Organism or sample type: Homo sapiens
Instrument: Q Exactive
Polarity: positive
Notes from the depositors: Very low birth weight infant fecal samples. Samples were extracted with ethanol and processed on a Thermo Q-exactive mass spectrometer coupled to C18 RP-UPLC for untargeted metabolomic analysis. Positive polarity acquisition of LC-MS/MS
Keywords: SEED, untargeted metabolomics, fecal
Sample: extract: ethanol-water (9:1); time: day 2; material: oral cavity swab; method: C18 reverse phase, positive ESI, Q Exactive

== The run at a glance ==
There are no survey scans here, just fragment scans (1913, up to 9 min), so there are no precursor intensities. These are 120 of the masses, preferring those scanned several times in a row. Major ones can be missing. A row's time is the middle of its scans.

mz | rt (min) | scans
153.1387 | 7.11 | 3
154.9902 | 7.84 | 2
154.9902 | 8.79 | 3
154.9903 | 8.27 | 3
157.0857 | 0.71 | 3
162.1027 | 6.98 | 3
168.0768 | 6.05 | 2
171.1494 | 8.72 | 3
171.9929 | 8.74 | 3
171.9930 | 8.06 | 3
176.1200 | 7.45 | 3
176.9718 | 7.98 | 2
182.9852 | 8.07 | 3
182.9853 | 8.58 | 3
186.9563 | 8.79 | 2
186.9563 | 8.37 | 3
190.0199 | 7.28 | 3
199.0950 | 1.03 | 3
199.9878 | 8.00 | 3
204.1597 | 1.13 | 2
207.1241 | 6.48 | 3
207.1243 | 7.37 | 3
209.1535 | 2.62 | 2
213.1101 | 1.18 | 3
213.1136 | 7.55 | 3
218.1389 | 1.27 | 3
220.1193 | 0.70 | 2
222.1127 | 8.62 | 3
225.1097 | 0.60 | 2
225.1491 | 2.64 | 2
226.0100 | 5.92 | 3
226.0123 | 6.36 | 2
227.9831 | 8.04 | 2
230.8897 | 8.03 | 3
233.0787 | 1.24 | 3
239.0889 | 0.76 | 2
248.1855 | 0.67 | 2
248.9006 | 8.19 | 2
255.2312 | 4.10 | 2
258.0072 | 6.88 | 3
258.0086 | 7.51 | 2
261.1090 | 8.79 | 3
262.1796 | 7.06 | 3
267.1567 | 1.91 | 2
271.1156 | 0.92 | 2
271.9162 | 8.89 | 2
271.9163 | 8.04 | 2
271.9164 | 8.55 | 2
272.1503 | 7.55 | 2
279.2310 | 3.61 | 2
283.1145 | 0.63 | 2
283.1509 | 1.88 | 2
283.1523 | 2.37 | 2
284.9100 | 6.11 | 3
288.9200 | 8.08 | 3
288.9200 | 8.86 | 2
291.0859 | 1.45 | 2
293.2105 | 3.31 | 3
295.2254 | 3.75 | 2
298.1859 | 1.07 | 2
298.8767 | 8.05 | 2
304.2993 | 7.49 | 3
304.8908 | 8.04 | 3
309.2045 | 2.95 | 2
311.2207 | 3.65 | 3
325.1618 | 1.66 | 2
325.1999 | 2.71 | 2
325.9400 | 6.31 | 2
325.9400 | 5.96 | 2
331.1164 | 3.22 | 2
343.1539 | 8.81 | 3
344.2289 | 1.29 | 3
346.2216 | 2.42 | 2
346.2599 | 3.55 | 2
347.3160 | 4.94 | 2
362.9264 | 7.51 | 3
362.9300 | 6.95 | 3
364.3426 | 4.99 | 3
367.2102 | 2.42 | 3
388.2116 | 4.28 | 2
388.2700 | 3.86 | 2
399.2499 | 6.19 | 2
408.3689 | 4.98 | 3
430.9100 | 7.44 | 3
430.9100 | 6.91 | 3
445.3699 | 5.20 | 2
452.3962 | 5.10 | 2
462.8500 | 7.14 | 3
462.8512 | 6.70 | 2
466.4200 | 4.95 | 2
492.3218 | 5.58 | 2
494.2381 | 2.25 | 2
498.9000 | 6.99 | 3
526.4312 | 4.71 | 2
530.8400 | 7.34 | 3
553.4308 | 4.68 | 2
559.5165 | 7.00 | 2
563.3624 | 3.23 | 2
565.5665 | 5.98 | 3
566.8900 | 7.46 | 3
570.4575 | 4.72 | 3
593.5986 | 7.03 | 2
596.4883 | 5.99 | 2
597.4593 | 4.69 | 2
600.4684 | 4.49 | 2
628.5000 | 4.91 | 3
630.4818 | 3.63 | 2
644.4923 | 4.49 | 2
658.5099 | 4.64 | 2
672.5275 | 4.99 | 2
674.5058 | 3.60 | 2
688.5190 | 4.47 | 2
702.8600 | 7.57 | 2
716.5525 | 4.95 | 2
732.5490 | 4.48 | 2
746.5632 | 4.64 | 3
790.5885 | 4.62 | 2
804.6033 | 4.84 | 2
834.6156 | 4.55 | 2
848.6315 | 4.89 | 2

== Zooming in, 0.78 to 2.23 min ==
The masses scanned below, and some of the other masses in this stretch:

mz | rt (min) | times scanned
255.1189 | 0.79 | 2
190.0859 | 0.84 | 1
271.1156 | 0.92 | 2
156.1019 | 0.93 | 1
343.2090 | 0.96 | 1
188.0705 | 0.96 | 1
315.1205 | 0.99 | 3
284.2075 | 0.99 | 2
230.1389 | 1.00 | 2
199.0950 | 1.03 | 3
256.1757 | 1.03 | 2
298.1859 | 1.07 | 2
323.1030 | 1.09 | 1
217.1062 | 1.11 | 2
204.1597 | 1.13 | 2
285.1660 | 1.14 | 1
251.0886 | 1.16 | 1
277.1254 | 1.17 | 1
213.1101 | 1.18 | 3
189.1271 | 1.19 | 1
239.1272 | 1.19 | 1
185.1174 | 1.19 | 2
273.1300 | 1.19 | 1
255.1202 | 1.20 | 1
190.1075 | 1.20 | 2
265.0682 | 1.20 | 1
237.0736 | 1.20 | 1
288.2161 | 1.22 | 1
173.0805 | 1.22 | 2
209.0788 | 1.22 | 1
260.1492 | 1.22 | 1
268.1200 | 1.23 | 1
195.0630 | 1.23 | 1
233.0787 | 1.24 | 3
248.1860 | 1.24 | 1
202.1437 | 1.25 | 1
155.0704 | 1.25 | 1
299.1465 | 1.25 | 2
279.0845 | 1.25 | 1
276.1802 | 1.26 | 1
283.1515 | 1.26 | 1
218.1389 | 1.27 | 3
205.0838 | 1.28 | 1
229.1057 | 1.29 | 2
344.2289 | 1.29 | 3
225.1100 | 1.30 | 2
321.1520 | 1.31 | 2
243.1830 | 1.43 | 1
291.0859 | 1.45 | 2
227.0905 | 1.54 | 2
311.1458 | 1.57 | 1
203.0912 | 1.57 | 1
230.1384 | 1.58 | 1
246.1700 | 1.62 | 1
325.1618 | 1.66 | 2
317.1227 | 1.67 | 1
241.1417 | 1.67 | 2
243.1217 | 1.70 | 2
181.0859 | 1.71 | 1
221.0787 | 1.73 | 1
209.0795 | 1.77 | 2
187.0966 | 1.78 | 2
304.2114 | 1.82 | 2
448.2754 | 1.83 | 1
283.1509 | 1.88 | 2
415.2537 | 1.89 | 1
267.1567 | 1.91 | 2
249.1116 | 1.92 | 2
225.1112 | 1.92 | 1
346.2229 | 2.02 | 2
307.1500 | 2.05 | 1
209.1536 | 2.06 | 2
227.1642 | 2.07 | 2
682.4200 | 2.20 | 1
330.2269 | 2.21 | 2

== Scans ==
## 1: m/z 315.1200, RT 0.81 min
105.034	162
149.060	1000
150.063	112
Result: Ion formula probably C16H20NaO5+. May be an in-source fragment. Estimated probability 0.62.

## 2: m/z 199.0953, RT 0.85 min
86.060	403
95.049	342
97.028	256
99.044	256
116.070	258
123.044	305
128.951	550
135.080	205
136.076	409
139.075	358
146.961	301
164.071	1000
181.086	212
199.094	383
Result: Losses from the precursor: H2O to 181.086, C2H4O2 to 139.075, CH2O2 + H2O to 135.080. Ion C10H15O4+, likely [M+H]+ of C10H14O4; structure open. Some main peaks are unassigned, so the spectrum may be mixed.

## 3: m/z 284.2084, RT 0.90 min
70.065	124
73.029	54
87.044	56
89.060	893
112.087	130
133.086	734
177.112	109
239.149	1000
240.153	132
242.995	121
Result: [M+NH4]+ of C12H26O6; best candidate, uncertain: 3,6,9,12,15-Pentaoxaheptadecan-1-ol, CCOCCOCCOCCOCCOCCO. Estimated probability 0.54. Class: Organooxygen compounds.
Possible structures for C12H26O6 [M+NH4]+ (probability): 3,6,9,12,15-Pentaoxaheptadecan-1-ol, CCOCCOCCOCCOCCOCCO 0.54; other 0.46

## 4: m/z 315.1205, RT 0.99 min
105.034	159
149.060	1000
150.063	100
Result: Likely Diethylene glycol dibenzoate, O=C(OCCOCCOC(=O)c1ccccc1)c1ccccc1 (C18H18O5, [M+H]+). Estimated probability 0.84.
Possible structures for C18H18O5 [M+H]+ (probability): Diethylene glycol dibenzoate, O=C(OCCOCCOC(=O)c1ccccc1)c1ccccc1 0.84; other 0.16

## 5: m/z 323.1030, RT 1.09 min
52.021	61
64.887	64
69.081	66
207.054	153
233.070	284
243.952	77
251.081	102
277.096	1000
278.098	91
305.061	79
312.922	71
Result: Reads as metal adduct ion. Estimated probability 0.51.

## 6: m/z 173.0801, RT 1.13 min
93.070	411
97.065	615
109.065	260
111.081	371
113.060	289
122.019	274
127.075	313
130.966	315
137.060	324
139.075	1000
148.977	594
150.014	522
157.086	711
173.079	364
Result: Losses from the precursor: 2 H2O to 137.060, CH2O2 to 127.075, C2H4O2 to 113.060, CH2O2 + H2O to 109.065. Composition C8H13O4+; not identified further. A better scan would help confirm this.

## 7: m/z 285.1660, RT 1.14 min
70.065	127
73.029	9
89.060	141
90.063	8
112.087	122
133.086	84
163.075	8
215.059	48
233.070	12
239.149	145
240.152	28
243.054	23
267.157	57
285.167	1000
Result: Small ions: 89.060 C4H9O2+, 73.029 C3H5O2+, 70.065 C4H8N+. Possible markers: 89.060 (polyethylene glycol unit), 70.065 (proline immonium). Formula candidates: C10H25N2O7+, score 0.21. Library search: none.

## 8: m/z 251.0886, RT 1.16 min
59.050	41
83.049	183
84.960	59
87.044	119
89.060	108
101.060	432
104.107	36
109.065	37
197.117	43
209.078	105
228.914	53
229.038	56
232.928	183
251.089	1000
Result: Losses from the precursor: C2H2O to 209.078. Ion C11H16NaO5+, likely [M+Na]+ of C11H16O5; structure open. A better scan would help confirm this. Estimated probability 0.73.

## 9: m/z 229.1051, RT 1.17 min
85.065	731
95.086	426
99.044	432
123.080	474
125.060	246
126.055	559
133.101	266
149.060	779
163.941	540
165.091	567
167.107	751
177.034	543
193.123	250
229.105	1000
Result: No confident formula. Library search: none.

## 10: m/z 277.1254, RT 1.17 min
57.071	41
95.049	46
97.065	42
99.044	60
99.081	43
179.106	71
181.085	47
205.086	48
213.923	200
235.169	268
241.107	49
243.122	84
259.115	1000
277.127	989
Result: Losses from the precursor: H2O to 259.115. Ion formula probably C10H22NaO7+. A better scan would help confirm this. Estimated probability 0.73.

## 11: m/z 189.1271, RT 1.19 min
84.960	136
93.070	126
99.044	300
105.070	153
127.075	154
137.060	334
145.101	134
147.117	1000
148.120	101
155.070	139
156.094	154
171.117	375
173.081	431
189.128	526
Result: Losses from the precursor: H2O to 171.117, C2H2O to 147.117. Ion formula probably C13H17O+. Estimated probability 0.78.

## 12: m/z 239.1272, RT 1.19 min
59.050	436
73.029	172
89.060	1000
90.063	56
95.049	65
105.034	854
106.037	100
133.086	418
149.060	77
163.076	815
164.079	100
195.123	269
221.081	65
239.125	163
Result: Ion C13H19O4+, likely [M+H]+ of C13H18O4; structure open. Estimated probability 0.90.
Possible structures for C13H18O4 [M+H]+ (probability): 2-[2-(2-methoxyethoxy)ethoxy]-1-phenylethanone, COCCOCCOCC(=O)c1ccccc1 0.14; 1-(2-hydroxypropoxy)propan-2-yl benzoate, CC(O)COCC(C)OC(=O)c1ccccc1 0.09; other 0.77

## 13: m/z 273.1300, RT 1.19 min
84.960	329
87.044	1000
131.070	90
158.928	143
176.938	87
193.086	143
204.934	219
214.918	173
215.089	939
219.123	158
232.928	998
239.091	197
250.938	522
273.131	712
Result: Ion formula probably C11H22NaO6+.

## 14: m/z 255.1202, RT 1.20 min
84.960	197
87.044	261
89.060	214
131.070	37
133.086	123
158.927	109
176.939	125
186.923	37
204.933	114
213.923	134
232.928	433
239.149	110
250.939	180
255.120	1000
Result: Ion formula probably C11H20NaO5+. A better scan would help confirm this.

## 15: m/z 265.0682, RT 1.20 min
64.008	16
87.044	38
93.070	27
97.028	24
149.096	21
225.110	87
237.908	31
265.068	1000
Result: Ion formula probably C11H14NaO6+. A better scan would help confirm this.

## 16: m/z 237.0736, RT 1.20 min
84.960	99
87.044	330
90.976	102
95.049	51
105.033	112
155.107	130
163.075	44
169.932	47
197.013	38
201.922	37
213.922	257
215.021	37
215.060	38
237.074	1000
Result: Ion formula probably C10H14NaO5+. A better scan would help confirm this.

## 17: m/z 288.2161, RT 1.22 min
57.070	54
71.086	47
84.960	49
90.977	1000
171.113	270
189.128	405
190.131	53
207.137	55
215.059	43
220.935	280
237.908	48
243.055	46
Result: Ion formula probably C15H30NO4+. A better scan would help confirm this. Some main peaks are unassigned, so the spectrum may be mixed.

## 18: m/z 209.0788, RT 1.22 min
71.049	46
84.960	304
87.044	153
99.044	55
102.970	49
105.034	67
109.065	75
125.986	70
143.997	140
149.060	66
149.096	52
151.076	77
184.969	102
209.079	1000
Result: Composition C9H14NaO4+; not identified further. Another ion of the same compound would help confirm this.

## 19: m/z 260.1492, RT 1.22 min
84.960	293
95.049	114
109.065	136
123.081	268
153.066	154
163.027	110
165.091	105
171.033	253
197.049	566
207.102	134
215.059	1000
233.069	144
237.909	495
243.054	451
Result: Ion formula probably C12H22NO5+. A better scan would help confirm this. Some main peaks are unassigned, so the spectrum may be mixed.

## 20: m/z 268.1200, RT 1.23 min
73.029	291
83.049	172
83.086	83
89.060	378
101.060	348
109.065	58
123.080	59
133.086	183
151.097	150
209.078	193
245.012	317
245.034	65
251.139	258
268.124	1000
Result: Small ions: 109.065 C7H9O+, 89.060 C4H9O2+, 83.086 C6H11+, 73.029 C3H5O2+. Possible markers: 89.060 (polyethylene glycol unit). No confident formula. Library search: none.

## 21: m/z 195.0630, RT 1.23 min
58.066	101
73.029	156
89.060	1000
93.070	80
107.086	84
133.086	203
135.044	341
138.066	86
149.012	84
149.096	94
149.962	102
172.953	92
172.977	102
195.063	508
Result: Ion formula probably C8H12NaO4+. Estimated probability 0.79.

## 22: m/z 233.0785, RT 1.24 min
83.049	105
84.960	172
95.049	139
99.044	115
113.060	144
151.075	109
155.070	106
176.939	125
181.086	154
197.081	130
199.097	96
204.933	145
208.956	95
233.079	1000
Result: Ion C11H14NaO4+, likely [M+Na]+ of C11H14O4; structure open. Estimated probability 0.73.

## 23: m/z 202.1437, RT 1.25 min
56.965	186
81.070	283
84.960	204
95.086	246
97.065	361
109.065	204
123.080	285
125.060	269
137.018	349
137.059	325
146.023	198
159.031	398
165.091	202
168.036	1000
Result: Ion C10H20NO3+, likely [M+NH4]+ of C10H16O3; structure open. Some main peaks are unassigned, so the spectrum may be mixed.

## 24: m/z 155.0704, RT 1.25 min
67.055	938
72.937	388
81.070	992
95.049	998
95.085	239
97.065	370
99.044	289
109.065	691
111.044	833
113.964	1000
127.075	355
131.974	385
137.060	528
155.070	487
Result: Losses from the precursor: H2O to 137.060, CH2O2 to 109.065, C2H4O2 to 95.049, C2H2O3 to 81.070. Composition C8H11O3+; not identified further. Estimated probability 1.00.

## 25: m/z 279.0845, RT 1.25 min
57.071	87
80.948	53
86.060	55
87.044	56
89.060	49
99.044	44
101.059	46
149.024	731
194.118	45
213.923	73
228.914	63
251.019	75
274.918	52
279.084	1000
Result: Ion C12H16NaO6+, likely [M+Na]+ of C12H16O6; structure open. A better scan would help confirm this. Estimated probability 0.87.

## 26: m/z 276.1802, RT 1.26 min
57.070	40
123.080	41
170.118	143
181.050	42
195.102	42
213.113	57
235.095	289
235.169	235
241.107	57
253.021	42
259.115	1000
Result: Ion formula probably C13H26NO5+. Another ion of the same compound would help confirm this. Some main peaks are unassigned, so the spectrum may be mixed.

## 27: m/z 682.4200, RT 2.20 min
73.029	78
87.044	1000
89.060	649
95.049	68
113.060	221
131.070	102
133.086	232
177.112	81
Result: Ion C29H64NO16+, likely [M+NH4]+ of C29H60O16; structure open. Estimated probability 0.73.

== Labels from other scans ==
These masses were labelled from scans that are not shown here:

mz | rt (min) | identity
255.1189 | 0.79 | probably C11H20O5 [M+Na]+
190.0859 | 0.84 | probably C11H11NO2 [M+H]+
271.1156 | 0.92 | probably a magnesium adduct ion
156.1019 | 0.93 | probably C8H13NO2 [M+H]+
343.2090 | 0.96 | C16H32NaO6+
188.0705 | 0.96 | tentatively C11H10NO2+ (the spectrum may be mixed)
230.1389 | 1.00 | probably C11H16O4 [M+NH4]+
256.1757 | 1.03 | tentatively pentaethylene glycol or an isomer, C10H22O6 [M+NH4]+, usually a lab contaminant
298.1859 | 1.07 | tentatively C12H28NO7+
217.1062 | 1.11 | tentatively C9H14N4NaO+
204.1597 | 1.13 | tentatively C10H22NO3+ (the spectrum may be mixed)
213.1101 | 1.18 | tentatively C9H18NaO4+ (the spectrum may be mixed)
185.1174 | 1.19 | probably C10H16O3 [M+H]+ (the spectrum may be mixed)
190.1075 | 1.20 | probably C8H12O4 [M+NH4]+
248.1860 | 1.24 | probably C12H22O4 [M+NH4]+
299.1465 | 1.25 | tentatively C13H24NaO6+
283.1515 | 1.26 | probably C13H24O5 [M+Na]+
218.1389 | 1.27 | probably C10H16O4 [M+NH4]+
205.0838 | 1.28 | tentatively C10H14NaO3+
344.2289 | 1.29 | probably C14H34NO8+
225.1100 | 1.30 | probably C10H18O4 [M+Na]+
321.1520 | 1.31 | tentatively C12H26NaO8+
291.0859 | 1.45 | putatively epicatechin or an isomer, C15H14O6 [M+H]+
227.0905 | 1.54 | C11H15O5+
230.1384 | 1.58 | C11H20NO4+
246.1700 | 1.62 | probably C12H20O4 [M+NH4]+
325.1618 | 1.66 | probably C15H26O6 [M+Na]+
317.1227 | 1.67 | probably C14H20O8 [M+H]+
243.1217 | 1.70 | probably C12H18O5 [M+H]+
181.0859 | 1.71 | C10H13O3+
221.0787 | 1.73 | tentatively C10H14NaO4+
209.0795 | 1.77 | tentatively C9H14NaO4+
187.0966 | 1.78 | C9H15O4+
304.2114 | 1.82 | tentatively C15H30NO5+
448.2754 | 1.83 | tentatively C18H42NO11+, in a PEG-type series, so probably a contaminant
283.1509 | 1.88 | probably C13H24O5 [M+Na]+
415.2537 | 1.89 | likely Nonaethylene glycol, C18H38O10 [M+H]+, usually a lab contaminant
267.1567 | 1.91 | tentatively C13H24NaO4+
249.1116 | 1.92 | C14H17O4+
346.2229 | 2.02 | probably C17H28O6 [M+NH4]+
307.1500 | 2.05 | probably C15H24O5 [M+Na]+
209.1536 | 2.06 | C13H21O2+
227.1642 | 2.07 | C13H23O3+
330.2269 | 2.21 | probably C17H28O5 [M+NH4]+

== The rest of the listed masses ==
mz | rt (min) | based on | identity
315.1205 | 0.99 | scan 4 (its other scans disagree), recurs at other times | likely Diethylene glycol dibenzoate, C18H18O5 [M+H]+, usually a lab contaminant (perhaps background, or a peak's tail)
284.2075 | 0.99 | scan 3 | tentatively 3,6,9,12,15-Pentaoxaheptadecan-1-ol, C12H26O6 [M+NH4]+, usually a lab contaminant
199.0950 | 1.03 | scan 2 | probably C10H14O4 [M+H]+ (the spectrum may be mixed)
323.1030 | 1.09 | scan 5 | probably a metal adduct ion
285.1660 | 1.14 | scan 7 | unknown
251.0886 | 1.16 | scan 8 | probably C11H16O5 [M+Na]+
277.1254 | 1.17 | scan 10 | tentatively C10H22NaO7+
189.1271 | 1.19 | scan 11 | tentatively C13H17O+
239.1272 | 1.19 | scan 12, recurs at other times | probably C13H18O4 [M+H]+ (perhaps background, or a peak's tail)
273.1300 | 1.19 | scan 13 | tentatively C11H22NaO6+
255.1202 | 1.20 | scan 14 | tentatively C11H20NaO5+
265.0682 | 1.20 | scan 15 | tentatively C11H14NaO6+
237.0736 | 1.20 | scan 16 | tentatively C10H14NaO5+
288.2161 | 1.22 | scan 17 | tentatively C15H30NO4+ (the spectrum may be mixed)
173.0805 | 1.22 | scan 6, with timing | probably [M+H]+ of the molecule that gives 190.1075 (C8H12O4)
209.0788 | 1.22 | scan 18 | probably C9H14NaO4+
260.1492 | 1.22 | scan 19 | tentatively C12H22NO5+ (the spectrum may be mixed)
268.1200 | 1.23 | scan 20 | unknown
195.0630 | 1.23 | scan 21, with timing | probably [M+Na]+ of the molecule that gives 190.1075 (C8H12O4)
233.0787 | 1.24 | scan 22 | probably C11H14O4 [M+Na]+
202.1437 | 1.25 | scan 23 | probably C10H16O3 [M+NH4]+ (the spectrum may be mixed)
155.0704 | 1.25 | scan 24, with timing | probably [M+H-H2O]+ of the molecule that gives 190.1075 (C8H12O4)
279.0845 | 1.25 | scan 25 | probably C12H16O6 [M+Na]+
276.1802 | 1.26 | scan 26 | tentatively C13H26NO5+ (the spectrum may be mixed)
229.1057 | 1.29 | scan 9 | unknown
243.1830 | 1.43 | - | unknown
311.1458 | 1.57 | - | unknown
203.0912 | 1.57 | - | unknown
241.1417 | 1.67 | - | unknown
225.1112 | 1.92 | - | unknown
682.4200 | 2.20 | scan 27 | probably C29H60O16 [M+NH4]+

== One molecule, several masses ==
- At 1.20 min, 4 masses probably come from one molecule, C8H12O4: 190.1075 [M+NH4]+, 173.0805 [M+H]+, 195.0630 [M+Na]+ and 155.0704 [M+H-H2O]+.